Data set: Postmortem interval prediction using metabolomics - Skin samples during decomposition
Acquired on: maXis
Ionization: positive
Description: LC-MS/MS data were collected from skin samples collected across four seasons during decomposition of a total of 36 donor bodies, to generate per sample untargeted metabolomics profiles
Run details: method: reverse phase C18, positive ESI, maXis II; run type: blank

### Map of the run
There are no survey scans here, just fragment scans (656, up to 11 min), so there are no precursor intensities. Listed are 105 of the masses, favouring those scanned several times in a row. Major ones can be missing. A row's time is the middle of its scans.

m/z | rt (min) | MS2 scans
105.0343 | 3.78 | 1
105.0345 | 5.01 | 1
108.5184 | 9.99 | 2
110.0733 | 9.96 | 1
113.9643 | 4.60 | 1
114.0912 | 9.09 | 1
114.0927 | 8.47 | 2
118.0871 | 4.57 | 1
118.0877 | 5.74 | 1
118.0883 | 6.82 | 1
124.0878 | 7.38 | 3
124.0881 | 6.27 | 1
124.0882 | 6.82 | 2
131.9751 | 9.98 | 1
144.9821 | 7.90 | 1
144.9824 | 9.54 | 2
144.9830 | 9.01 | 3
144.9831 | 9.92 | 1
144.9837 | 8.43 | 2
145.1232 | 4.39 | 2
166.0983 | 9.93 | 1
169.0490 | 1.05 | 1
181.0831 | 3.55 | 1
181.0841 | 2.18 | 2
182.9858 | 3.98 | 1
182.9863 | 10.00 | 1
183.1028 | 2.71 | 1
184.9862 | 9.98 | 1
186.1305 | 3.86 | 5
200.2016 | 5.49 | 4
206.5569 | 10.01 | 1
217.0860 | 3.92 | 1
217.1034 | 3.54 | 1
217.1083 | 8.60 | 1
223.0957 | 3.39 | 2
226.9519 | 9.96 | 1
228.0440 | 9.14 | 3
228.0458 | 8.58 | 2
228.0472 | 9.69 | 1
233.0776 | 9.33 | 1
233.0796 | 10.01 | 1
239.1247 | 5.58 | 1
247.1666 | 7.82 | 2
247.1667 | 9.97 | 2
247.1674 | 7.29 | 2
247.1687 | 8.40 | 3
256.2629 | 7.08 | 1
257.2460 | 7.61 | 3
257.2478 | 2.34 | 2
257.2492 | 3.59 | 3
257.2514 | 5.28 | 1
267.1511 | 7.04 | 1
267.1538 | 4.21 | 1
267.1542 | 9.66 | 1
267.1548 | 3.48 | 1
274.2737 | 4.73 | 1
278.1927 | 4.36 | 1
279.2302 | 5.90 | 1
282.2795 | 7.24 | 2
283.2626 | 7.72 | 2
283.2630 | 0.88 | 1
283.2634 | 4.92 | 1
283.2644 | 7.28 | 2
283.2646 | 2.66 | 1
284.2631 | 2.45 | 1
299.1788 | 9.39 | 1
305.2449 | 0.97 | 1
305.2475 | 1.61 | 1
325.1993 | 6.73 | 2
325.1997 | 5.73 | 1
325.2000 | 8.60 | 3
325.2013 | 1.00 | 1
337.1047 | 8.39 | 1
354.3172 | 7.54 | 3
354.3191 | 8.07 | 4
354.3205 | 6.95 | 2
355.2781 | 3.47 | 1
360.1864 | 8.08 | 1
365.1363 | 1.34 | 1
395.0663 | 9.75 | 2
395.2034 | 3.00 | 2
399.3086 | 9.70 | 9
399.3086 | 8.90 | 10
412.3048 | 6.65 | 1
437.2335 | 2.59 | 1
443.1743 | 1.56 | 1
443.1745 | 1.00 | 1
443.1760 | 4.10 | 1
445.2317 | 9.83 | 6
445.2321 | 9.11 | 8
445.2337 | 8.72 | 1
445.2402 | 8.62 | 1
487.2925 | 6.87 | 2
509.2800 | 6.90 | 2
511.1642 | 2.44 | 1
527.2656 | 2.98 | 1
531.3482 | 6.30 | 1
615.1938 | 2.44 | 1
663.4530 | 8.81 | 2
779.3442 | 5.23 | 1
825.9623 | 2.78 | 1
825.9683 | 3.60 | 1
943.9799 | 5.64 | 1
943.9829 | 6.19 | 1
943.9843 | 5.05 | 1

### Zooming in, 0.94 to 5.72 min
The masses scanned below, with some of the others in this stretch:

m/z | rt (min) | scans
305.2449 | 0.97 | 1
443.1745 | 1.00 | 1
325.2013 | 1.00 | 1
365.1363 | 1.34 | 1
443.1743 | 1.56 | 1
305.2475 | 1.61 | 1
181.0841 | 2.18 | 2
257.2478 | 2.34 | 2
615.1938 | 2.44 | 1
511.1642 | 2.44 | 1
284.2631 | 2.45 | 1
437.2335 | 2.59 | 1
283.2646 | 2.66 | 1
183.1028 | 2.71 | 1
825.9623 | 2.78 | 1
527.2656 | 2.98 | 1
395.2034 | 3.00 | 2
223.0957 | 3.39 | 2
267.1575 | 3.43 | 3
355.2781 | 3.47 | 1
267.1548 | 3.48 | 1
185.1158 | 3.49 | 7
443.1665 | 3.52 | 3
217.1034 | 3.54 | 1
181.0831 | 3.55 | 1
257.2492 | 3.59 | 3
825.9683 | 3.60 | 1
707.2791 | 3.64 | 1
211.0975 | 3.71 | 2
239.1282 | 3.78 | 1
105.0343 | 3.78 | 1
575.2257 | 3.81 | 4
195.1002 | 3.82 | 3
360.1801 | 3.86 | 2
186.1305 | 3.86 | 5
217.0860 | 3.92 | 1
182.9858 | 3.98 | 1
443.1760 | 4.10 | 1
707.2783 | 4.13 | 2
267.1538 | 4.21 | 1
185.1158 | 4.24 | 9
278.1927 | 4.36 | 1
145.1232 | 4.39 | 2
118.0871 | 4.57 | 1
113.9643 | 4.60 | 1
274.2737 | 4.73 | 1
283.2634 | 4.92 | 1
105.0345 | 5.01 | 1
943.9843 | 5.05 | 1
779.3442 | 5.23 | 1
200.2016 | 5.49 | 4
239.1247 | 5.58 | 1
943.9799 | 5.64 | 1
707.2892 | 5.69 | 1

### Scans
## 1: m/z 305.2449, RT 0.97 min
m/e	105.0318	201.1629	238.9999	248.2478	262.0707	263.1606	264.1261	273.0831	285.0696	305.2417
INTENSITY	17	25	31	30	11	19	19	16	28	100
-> Composition C18H34NaO2+; not identified further. This ion alone may not settle the call.

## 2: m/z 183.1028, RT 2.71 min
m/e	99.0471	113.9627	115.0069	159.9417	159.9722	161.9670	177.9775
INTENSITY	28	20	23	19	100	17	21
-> Tentative composition C10H15O3+. This scan alone may not settle the call. Much of the strong signal is not assigned to this ion.

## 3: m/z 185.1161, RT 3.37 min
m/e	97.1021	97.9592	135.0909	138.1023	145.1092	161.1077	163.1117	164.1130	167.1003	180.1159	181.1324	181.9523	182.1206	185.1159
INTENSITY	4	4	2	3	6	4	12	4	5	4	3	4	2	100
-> Tentative composition C10H17O3+. This scan alone may not settle the call.

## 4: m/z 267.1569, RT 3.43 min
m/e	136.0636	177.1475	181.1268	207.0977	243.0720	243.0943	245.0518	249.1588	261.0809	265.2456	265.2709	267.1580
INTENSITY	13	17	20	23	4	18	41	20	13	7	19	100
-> Tentative composition C15H23O4+. This scan alone may not settle the call.

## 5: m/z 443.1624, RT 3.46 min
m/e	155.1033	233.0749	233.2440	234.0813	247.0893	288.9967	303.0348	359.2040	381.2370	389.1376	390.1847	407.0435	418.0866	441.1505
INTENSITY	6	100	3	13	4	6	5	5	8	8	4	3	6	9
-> Tentative composition C22H28NaO8+. This scan alone may not settle the call. Much of the strong signal is not assigned to this ion.

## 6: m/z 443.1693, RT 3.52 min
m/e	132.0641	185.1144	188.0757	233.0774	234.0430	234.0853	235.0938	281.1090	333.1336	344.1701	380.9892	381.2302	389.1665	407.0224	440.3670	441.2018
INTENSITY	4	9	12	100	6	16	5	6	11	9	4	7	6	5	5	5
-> Composition C22H28NaO8+; not identified further. This scan alone may not settle the call. Confidence 0.91.
Peaks:
  m/z 185.1144 C8H18NaO3+
  m/z 233.0774 C11H14NaO4+
  m/z 235.0938 C11H16NaO4+

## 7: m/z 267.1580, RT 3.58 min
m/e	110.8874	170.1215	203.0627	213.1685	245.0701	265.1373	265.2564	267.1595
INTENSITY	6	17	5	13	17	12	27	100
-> Composition C15H23O4+; not identified further. This scan alone may not settle the call.

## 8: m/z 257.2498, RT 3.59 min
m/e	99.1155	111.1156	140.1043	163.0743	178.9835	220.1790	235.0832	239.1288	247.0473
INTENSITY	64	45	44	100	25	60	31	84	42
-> Not annotated.

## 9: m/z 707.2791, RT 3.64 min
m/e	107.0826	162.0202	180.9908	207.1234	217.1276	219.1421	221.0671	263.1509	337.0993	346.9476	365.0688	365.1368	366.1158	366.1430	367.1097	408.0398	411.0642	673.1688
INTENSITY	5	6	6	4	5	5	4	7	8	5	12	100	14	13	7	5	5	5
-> Tentative composition C40H44NaO10+. This ion alone may not settle the call. Confidence 0.59.
Peaks:
  m/z 207.1234 C9H19O5+
  m/z 221.0671 C8H13O7+
  m/z 263.1509 C12H23O6+
  m/z 365.0688 C20H13O7+

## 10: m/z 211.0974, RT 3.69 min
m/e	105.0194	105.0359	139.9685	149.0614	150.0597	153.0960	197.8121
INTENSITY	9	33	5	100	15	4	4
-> [M+H]+ of C11H14O4, probably 2-(2-Hydroxyethoxy)ethyl benzoate, O=C(OCCOCCO)c1ccccc1. Confidence 0.77. Class: Benzene and substituted derivatives. This scan alone may not settle the call.
Possible structures for C11H14O4 [M+H]+ (probability):
  2-(2-Hydroxyethoxy)ethyl benzoate, O=C(OCCOCCO)c1ccccc1 (77%)
  something else (23%)
Peaks:
  m/z 105.0194 C3H5O4+
  m/z 149.0614 C9H9O2+ (*CCOC(=O)c1ccccc1)

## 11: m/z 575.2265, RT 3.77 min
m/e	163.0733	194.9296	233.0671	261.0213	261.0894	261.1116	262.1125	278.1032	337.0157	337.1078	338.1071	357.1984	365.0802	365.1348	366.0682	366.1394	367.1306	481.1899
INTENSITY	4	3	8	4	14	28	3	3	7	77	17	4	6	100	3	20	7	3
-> C31H36NaO9+; most likely C31H36O9 as [M+Na]+. No structure assigned. Confidence 0.77.
Peaks:
  m/z 163.0733 C8H12NaO2+
  m/z 233.0671 C9H13O7+
  m/z 367.1306 C23H20NaO3+

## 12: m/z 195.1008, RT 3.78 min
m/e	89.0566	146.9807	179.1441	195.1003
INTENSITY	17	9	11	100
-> Tentative composition C11H15O3+. This scan alone may not settle the call.

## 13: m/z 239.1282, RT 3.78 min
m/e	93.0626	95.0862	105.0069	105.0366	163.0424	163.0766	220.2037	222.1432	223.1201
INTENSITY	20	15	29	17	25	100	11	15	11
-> Composition C13H19O4+; not identified further. This scan alone may not settle the call. Much of the strong signal is not assigned to this ion.

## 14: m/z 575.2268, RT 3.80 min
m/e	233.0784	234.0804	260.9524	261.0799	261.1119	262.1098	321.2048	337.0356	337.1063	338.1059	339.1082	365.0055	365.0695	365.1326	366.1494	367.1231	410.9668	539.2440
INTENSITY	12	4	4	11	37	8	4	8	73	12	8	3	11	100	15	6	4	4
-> C31H36NaO9+; most likely C31H36O9 as [M+Na]+. No structure assigned. Confidence 0.75.
Peaks:
  m/z 365.0695 C20H13O7+
  m/z 365.1326 C20H22NaO5+

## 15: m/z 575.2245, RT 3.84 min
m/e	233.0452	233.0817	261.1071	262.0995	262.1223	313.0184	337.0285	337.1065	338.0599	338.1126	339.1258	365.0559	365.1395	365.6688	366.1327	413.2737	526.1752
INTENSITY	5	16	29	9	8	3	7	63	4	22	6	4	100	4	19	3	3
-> C31H36NaO9+; most likely C31H36O9 as [M+Na]+. No structure assigned. Confidence 0.77.
Peaks:
  m/z 233.0452 C12H9O5+
  m/z 233.0817 C13H13O4+
  m/z 261.1071 C13H18NaO4+
  m/z 337.0285 C16H10NaO7+
  m/z 339.1258 C20H19O5+

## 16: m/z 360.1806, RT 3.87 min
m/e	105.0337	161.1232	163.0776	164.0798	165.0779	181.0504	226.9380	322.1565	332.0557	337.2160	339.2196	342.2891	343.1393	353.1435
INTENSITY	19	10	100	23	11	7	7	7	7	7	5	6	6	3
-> Composition C20H26NO5+; not identified further. This scan alone may not settle the call. Much of the strong signal is not assigned to this ion.

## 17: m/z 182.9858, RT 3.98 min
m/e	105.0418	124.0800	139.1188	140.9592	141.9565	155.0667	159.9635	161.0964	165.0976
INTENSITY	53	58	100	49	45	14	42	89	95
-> Likely inorganic or metal-containing ion. This scan alone may not settle the call. Confidence 0.75.

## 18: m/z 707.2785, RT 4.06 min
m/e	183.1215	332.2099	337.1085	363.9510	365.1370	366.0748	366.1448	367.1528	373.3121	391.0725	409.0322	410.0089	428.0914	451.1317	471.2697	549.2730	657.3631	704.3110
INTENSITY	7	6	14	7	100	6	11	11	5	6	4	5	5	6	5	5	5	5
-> Tentatively Di(propylene glycol) dibenzoate, CC(COCC(C)OC(=O)c1ccccc1)OC(=O)c1ccccc1 (C20H22O5, [2M+Na]+). Confidence 0.55. Class: Benzene and substituted derivatives. This ion alone may not settle the call.
Peaks:
  m/z 451.1317 C23H24NaO8+

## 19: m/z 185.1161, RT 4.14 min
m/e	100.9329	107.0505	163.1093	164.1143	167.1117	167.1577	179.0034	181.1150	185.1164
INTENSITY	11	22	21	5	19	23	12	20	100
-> Tentative composition C10H17O3+. This scan alone may not settle the call.

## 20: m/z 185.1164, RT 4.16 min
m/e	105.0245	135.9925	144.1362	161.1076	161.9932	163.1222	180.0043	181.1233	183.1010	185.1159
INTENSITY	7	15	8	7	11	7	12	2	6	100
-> Tentative composition C10H17O3+. This scan alone may not settle the call.

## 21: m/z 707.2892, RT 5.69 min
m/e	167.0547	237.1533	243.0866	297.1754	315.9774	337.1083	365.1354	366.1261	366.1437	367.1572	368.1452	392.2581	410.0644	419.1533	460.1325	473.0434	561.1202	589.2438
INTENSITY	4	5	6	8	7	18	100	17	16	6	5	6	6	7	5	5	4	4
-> Unknown.

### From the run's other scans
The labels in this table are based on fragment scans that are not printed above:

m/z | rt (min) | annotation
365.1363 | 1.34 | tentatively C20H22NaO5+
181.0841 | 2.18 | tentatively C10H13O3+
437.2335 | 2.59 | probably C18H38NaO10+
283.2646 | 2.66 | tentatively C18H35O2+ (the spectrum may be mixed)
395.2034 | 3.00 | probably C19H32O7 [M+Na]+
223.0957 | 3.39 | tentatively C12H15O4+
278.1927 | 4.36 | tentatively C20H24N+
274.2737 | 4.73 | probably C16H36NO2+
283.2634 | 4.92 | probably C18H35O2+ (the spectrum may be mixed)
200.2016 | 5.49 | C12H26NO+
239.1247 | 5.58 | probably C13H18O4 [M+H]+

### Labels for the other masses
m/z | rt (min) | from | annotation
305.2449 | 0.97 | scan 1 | probably C18H34NaO2+
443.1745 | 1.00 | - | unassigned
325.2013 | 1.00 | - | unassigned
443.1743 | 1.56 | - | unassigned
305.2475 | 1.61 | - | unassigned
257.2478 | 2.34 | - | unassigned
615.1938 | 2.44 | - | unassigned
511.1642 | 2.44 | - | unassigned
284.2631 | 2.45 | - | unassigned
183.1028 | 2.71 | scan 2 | tentatively C10H15O3+ (the spectrum may be mixed)
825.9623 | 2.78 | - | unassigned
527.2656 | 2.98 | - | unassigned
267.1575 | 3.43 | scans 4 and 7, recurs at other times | tentatively C15H23O4+ (perhaps background, or a peak's tail)
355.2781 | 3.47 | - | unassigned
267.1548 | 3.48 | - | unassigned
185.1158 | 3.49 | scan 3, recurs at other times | tentatively C10H17O3+ (perhaps background, or a peak's tail)
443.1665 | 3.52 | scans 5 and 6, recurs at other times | tentatively C22H28NaO8+ (the spectrum may be mixed) (perhaps background, or a peak's tail)
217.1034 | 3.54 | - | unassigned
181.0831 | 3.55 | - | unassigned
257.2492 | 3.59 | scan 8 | unassigned
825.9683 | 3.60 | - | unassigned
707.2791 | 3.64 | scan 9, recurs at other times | tentatively C40H44NaO10+ (perhaps background, or a peak's tail)
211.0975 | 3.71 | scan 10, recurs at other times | likely 2-(2-Hydroxyethoxy)ethyl benzoate, C11H14O4 [M+H]+, usually a lab contaminant (perhaps background, or a peak's tail)
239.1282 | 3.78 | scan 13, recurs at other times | probably C13H19O4+ (the spectrum may be mixed) (perhaps background, or a peak's tail)
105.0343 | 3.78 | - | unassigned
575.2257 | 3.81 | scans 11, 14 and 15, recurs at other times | probably C31H36O9 [M+Na]+ (perhaps background, or a peak's tail)
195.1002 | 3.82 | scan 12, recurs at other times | tentatively C11H15O3+ (perhaps background, or a peak's tail)
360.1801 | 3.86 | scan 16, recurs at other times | probably C20H26NO5+ (the spectrum may be mixed) (perhaps background, or a peak's tail)
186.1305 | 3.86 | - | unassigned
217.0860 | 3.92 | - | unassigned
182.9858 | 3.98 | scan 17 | probably an inorganic or metal-containing ion
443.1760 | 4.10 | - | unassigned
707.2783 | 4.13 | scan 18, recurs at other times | tentatively Di(propylene glycol) dibenzoate, C20H22O5 [2M+Na]+, usually a lab contaminant (perhaps background, or a peak's tail)
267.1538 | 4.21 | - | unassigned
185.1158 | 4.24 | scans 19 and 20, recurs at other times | tentatively C10H17O3+ (perhaps background, or a peak's tail)
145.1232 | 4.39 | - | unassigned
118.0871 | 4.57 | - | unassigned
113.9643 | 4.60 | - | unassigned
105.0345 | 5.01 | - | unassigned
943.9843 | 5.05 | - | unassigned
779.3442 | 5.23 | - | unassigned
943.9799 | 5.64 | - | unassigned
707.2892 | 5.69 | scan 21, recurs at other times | unassigned (perhaps background, or a peak's tail)